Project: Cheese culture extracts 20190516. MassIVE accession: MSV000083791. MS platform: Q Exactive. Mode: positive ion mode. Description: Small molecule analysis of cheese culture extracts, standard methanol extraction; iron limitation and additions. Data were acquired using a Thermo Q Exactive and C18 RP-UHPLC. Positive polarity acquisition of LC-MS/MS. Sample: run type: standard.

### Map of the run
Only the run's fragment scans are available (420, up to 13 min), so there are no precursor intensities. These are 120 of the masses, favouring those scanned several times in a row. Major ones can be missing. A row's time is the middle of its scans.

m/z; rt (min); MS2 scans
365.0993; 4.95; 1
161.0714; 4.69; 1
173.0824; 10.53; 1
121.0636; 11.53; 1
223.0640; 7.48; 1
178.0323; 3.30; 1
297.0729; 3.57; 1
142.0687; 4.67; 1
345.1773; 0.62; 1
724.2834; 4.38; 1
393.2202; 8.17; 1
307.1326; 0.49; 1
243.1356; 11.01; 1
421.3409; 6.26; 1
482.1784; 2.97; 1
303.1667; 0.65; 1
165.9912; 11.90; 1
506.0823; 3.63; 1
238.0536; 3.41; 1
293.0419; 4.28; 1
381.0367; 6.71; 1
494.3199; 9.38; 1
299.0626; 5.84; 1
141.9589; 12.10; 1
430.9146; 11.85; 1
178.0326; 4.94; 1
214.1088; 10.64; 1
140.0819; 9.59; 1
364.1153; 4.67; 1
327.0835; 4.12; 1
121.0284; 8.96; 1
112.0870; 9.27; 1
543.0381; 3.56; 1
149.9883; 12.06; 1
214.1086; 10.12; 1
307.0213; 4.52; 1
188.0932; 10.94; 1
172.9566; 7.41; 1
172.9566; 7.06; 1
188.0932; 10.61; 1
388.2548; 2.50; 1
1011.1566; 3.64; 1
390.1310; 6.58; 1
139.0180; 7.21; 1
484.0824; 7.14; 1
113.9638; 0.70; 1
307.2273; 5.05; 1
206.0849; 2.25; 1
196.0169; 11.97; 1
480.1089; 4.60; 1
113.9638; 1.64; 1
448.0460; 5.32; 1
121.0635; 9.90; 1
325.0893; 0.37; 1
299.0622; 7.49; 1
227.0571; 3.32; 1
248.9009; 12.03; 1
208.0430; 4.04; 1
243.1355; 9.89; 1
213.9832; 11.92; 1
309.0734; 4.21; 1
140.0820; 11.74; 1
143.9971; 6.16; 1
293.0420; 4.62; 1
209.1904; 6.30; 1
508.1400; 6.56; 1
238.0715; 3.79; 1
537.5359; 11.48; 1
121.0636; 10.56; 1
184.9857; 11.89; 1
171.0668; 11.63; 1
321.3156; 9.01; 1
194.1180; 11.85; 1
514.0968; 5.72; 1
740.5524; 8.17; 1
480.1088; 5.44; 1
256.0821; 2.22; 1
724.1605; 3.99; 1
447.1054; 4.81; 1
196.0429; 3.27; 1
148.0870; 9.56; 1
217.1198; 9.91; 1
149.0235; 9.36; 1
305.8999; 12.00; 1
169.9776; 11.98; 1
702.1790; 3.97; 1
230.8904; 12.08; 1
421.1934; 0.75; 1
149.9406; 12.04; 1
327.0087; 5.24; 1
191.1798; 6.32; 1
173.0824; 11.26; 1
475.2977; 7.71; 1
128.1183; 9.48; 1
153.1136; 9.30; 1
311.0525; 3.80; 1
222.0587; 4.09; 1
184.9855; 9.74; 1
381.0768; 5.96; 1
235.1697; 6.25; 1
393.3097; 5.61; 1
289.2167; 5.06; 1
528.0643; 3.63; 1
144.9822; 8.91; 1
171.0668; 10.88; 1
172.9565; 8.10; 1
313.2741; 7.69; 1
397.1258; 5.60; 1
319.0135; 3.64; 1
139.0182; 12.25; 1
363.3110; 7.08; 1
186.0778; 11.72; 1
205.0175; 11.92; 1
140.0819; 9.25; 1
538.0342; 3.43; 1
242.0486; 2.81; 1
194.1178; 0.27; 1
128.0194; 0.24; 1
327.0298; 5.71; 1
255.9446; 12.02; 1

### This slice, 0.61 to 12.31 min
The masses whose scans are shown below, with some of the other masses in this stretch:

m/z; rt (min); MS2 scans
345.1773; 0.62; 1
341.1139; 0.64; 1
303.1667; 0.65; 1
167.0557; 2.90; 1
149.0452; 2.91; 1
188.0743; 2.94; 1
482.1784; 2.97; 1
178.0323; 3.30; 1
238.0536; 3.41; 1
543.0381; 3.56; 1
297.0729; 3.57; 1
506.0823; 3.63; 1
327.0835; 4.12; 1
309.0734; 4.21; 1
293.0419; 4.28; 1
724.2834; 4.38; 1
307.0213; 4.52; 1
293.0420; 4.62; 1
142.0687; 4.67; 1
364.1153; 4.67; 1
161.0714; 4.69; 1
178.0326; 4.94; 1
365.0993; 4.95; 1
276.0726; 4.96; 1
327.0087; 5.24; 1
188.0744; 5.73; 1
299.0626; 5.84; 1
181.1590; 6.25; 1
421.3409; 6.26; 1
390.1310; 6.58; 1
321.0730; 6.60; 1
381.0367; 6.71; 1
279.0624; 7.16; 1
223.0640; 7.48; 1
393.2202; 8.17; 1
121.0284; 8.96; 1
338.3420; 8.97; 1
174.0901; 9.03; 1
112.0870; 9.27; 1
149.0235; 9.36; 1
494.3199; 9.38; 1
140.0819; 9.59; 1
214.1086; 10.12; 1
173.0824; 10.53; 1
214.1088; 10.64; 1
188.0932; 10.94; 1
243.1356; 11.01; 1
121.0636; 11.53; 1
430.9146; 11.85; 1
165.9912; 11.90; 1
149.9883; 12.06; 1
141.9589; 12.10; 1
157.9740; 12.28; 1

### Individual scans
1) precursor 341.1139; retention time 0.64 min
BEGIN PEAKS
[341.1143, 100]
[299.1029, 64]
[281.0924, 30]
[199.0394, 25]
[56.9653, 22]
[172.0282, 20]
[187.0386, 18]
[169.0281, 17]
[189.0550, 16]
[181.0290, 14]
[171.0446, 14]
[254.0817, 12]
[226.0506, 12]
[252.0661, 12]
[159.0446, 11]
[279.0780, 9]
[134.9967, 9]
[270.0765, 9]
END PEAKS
Precursor loses C2H2O to 299.1029, C2H4O2 to 281.0924.

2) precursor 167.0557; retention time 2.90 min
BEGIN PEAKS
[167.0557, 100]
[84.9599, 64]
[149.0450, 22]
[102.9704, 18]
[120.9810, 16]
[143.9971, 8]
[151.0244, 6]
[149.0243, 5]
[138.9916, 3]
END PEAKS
Best ion formula, uncertain: C5H11O6+. May be an in-source fragment.

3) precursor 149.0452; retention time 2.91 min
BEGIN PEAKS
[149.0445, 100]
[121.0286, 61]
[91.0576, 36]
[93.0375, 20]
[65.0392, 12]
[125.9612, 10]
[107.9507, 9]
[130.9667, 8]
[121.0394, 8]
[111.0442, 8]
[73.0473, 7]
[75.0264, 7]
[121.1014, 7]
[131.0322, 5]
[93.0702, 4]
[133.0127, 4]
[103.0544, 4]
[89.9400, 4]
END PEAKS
Low-mass fragments fit 121.0394 C6H5N2O+, 111.0442 C6H7O2+.

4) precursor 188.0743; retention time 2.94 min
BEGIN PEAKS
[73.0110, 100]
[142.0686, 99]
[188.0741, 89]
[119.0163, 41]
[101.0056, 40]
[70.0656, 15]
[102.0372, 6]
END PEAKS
[M+H]+ of C8H13NO2S; a weak lead is 4-methyl-2-propan-2-yl-5H-1,3-thiazole-4-carboxylic acid, CC(C)C1=NC(C)(C(=O)O)CS1 or something close to it.
Possible structures for C8H13NO2S [M+H]+ (probability):
  4-methyl-2-propan-2-yl-5H-1,3-thiazole-4-carboxylic acid, CC(C)C1=NC(C)(C(=O)O)CS1 30%
  CCCC1=NC(C)(C(=O)O)CS1 (in silico) 3%
  something else 67%
Peaks:
  70.0656 = C4H8N+
  73.0110 = C3H5S+
  101.0056 = C4H5OS+
  102.0372 = C4H8NS+
  119.0163 = C4H7O2S+
  142.0686 = C7H12NS+
  188.0741 = precursor

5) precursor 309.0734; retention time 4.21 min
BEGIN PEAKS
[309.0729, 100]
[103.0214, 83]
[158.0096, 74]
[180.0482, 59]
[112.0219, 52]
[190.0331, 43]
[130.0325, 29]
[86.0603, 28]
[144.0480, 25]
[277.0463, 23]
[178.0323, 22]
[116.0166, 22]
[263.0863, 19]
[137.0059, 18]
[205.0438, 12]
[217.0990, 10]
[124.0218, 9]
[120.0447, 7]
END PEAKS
Ion C14H17N2O2S2+, likely [M+H]+ of C14H16N2O2S2; structure open.
Peaks:
  86.0603 = C4H8NO+
  103.0214 = C4H7OS+
  112.0219 = C5H6NS+
  116.0166 = C4H6NOS+
  120.0447 = C7H6NO+
  124.0218 = C6H6NS+
  130.0325 = C5H8NOS+
  137.0059 = C7H5OS+
  144.0480 = C6H10NOS+
  158.0096 = C6H8NS2+
  178.0323 = C9H8NOS+
  180.0482 = C9H10NOS+
  190.0331 = C10H8NOS+
  205.0438 = C10H9N2OS+
  263.0863 = C13H15N2O2S+
  277.0463 = C13H13N2OS2+
  309.0729 = precursor

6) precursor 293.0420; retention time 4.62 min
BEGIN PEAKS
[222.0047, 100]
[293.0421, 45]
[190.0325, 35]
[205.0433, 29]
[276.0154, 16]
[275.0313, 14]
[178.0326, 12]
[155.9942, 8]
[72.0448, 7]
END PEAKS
Ion C13H13N2O2S2+, likely [M+H]+ of C13H12N2O2S2; structure open.
Peaks:
  72.0448 = C3H6NO+
  155.9942 = C6H6NS2+
  178.0326 = C9H8NOS+
  190.0325 = C10H8NOS+
  205.0433 = C10H9N2OS+
  222.0047 = C10H8NOS2+
  275.0313 = C13H11N2OS2+
  276.0154 = C13H10NO2S2+
  293.0421 = precursor

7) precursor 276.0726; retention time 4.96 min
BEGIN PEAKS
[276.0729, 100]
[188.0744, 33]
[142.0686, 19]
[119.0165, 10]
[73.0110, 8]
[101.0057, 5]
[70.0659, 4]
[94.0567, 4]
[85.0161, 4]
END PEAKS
Candidate ion formulas, none certain: C11H18NO3S2+ 0.84. Top candidate: [M+H]+ of C11H17NO3S2. Assuming C11H18NO3S2+: fragment formulas: 188.0744 C8H14NO2S+, 142.0686 C7H12NS+, 119.0165 C4H7O2S+, 101.0057 C4H5OS+, 73.0110 C3H5S+, 70.0659 C4H8N+.

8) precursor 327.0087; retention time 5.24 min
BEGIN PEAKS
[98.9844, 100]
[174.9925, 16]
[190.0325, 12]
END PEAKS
Best ion formula, uncertain: C9H19Cl3O4P+.
Possible structures for C9H18Cl3O4P [M+H]+ (probability):
  Tris(2-chloropropyl) phosphate, CC(Cl)COP(=O)(OCC(C)Cl)OCC(C)Cl 38%
  Tris(1-chloro-2-propyl)phosphate, CC(CCl)OP(=O)(OC(C)CCl)OC(C)CCl 17%
  bis(1-chloropropan-2-yl) 2-chloropropyl phosphate, CC(Cl)COP(=O)(OC(C)CCl)OC(C)CCl 6%
  1-chloropropan-2-yl bis(2-chloropropyl) phosphate, CC(Cl)COP(=O)(OCC(C)Cl)OC(C)CCl 4%
  Tris(3-chloropropyl) phosphate, O=P(OCCCCl)(OCCCCl)OCCCCl 4%
  something else 31%

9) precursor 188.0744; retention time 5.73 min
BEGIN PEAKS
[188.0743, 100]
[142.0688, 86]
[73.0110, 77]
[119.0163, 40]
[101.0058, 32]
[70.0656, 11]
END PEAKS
[M+H]+ of C8H13NO2S; a weak lead is 4-methyl-2-propan-2-yl-5H-1,3-thiazole-4-carboxylic acid, CC(C)C1=NC(C)(C(=O)O)CS1 or something close to it.
Possible structures for C8H13NO2S [M+H]+ (probability):
  4-methyl-2-propan-2-yl-5H-1,3-thiazole-4-carboxylic acid, CC(C)C1=NC(C)(C(=O)O)CS1 30%
  CCCC1=NC(C)(C(=O)O)CS1 (in silico) 3%
  something else 67%
Peaks:
  70.0656 = C4H8N+
  73.0110 = C3H5S+
  101.0058 = C4H5OS+
  119.0163 = C4H7O2S+
  142.0688 = C7H12NS+
  188.0743 = precursor

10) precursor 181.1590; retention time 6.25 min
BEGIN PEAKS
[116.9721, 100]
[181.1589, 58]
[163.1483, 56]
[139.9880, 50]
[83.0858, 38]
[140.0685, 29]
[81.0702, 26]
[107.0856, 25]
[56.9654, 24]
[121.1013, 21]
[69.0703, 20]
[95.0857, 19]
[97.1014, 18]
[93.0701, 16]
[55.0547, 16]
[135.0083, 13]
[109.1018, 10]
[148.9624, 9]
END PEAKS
The ion is C12H21O+.
Peaks:
  55.0547 = C4H7+
  69.0703 = C5H9+
  81.0702 = C6H9+
  83.0858 = C6H11+
  93.0701 = C7H9+
  95.0857 = C7H11+
  97.1014 = C7H13+
  107.0856 = C8H11+
  109.1018 = C8H13+
  121.1013 = C9H13+
  163.1483 = C12H19+
  181.1589 = precursor

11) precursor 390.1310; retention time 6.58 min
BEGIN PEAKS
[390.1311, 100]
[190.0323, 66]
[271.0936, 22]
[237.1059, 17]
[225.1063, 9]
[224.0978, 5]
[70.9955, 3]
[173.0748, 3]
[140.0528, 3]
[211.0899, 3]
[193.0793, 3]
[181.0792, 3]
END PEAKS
Best ion formula, uncertain: C19H24N3O2S2+.
Peaks:
  70.9955 = C3H3S+
  140.0528 = C7H10NS+
  173.0748 = C7H13N2OS+
  181.0792 = C9H13N2S+
  190.0323 = C10H8NOS+
  193.0793 = C10H13N2S+
  211.0899 = C10H15N2OS+
  225.1063 = C11H17N2OS+
  237.1059 = C12H17N2OS+
  271.0936 = C12H19N2OS2+
  390.1311 = precursor

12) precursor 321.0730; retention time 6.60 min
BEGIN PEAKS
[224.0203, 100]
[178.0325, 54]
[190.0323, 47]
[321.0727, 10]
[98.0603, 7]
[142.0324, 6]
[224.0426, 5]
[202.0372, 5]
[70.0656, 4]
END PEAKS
Candidate ion formulas, none certain: C15H17N2O2S2+ 0.74. Top candidate: [M+H]+ of C15H16N2O2S2. Assuming C15H17N2O2S2+: assigned ions: 224.0203 C10H10NOS2+, 190.0323 C10H8NOS+, 178.0325 C9H8NOS+, 142.0324 C6H8NOS+, 98.0603 C5H8NO+, 70.0656 C4H8N+.

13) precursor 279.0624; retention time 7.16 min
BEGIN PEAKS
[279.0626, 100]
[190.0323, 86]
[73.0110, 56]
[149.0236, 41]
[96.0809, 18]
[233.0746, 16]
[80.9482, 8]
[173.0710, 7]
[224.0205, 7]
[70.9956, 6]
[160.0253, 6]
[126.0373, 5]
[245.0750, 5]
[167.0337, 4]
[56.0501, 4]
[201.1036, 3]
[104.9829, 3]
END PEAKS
Best ion formula, uncertain: C13H15N2OS2+.
Possible structures for C13H16N2O2S2 [M+H-H2O]+ (probability):
  OCC1CSC(C2CSC(c3ccccc3O)=N2)N1 15%
  something else 85%
Peaks:
  56.0501 = C3H6N+
  70.9956 = C3H3S+
  73.0110 = C3H5S+
  96.0809 = C6H10N+
  104.9829 = C3H5S2+
  126.0373 = C6H8NS+
  160.0253 = C6H10NS2+
  173.0710 = C10H9N2O+
  190.0323 = C10H8NOS+
  224.0205 = C10H10NOS2+
  233.0746 = C12H13N2OS+
  245.0750 = C13H13N2OS+
  279.0626 = precursor

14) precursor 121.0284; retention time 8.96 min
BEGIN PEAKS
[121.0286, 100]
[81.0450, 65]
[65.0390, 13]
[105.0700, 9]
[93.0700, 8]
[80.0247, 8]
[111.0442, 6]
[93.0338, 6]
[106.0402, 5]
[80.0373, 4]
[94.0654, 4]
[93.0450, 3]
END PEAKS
The ion is C7H5O2+. This scan alone may not settle the call.

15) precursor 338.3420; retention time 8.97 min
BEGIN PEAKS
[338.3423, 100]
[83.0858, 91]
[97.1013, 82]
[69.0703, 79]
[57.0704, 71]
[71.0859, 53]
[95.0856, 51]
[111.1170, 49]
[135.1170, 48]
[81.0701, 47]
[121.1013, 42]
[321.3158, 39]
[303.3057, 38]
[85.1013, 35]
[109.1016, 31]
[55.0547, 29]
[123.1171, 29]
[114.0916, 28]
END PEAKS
Ion C22H44NO+, likely [M+H]+ of C22H43NO; structure open. Likely class: Fatty Acyls.
Peaks:
  55.0547 = C4H7+
  57.0704 = C4H9+
  69.0703 = C5H9+
  71.0859 = C5H11+
  81.0701 = C6H9+
  83.0858 = C6H11+
  85.1013 = C6H13+
  95.0856 = C7H11+
  97.1013 = C7H13+
  109.1016 = C8H13+
  111.1170 = C8H15+
  114.0916 = C6H12NO+
  121.1013 = C9H13+
  123.1171 = C9H15+
  135.1170 = C10H15+
  303.3057 = C22H39+
  321.3158 = C22H41O+
  338.3423 = precursor

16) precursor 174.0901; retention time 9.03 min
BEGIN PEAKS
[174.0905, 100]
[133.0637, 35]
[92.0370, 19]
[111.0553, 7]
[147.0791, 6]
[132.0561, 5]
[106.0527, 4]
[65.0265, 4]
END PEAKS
Precursor loses HCN to 147.0791. Low-mass fragments fit 132.0561 C7H6N3+.

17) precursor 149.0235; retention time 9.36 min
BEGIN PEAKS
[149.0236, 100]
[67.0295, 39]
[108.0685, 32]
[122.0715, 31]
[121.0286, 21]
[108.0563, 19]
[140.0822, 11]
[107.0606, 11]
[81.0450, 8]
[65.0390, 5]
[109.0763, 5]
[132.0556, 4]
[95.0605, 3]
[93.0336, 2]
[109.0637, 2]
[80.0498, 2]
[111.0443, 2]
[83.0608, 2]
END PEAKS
Best ion formula, uncertain: C8H5O3+.

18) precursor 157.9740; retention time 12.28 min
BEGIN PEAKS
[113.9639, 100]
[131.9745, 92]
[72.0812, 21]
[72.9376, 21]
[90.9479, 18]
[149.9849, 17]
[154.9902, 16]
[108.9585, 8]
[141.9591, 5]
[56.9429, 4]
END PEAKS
Reads as inorganic or metal-containing ion.

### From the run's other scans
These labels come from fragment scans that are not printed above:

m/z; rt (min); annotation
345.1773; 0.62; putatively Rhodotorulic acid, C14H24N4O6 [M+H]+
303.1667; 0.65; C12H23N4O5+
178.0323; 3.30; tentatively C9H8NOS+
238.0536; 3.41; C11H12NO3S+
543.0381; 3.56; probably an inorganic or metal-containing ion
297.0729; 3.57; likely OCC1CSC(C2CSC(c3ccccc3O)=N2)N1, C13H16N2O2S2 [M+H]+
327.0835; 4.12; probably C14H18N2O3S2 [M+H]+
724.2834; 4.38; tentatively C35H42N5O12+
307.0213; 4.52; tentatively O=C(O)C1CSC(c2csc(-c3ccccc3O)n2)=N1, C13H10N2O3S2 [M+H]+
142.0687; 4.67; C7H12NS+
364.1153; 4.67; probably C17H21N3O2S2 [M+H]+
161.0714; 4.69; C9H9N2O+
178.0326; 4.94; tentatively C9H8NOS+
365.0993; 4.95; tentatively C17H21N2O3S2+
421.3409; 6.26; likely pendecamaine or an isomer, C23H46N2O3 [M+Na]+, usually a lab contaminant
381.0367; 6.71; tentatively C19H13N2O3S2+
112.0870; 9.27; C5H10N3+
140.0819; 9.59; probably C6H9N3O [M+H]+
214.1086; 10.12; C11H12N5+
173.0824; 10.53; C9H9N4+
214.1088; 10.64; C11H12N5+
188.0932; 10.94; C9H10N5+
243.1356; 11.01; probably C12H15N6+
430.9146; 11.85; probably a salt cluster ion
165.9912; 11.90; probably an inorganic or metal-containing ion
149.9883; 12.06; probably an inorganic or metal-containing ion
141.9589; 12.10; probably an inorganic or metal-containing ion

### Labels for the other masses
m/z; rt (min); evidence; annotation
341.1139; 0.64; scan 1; unassigned
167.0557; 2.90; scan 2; tentatively C5H11O6+
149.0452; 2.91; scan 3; unassigned
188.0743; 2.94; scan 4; tentatively 4-methyl-2-propan-2-yl-5H-1,3-thiazole-4-carboxylic acid or an isomer, C8H13NO2S [M+H]+
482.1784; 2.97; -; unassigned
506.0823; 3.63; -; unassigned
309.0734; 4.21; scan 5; probably C14H16N2O2S2 [M+H]+
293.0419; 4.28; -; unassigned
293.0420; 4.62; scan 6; probably C13H12N2O2S2 [M+H]+
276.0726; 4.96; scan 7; unassigned
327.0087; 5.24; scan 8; tentatively C9H19Cl3O4P+
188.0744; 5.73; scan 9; tentatively 4-methyl-2-propan-2-yl-5H-1,3-thiazole-4-carboxylic acid or an isomer, C8H13NO2S [M+H]+
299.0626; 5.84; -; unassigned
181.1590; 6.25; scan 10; C12H21O+
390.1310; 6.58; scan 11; tentatively C19H24N3O2S2+
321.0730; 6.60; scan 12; unassigned
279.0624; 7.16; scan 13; tentatively C13H15N2OS2+
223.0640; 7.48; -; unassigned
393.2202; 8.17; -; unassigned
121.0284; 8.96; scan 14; probably C7H5O2+
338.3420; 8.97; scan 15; probably C22H43NO [M+H]+
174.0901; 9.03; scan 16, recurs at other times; unassigned (perhaps background, or a peak's tail)
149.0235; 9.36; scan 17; tentatively C8H5O3+
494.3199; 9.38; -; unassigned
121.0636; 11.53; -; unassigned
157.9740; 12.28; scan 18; probably an inorganic or metal-containing ion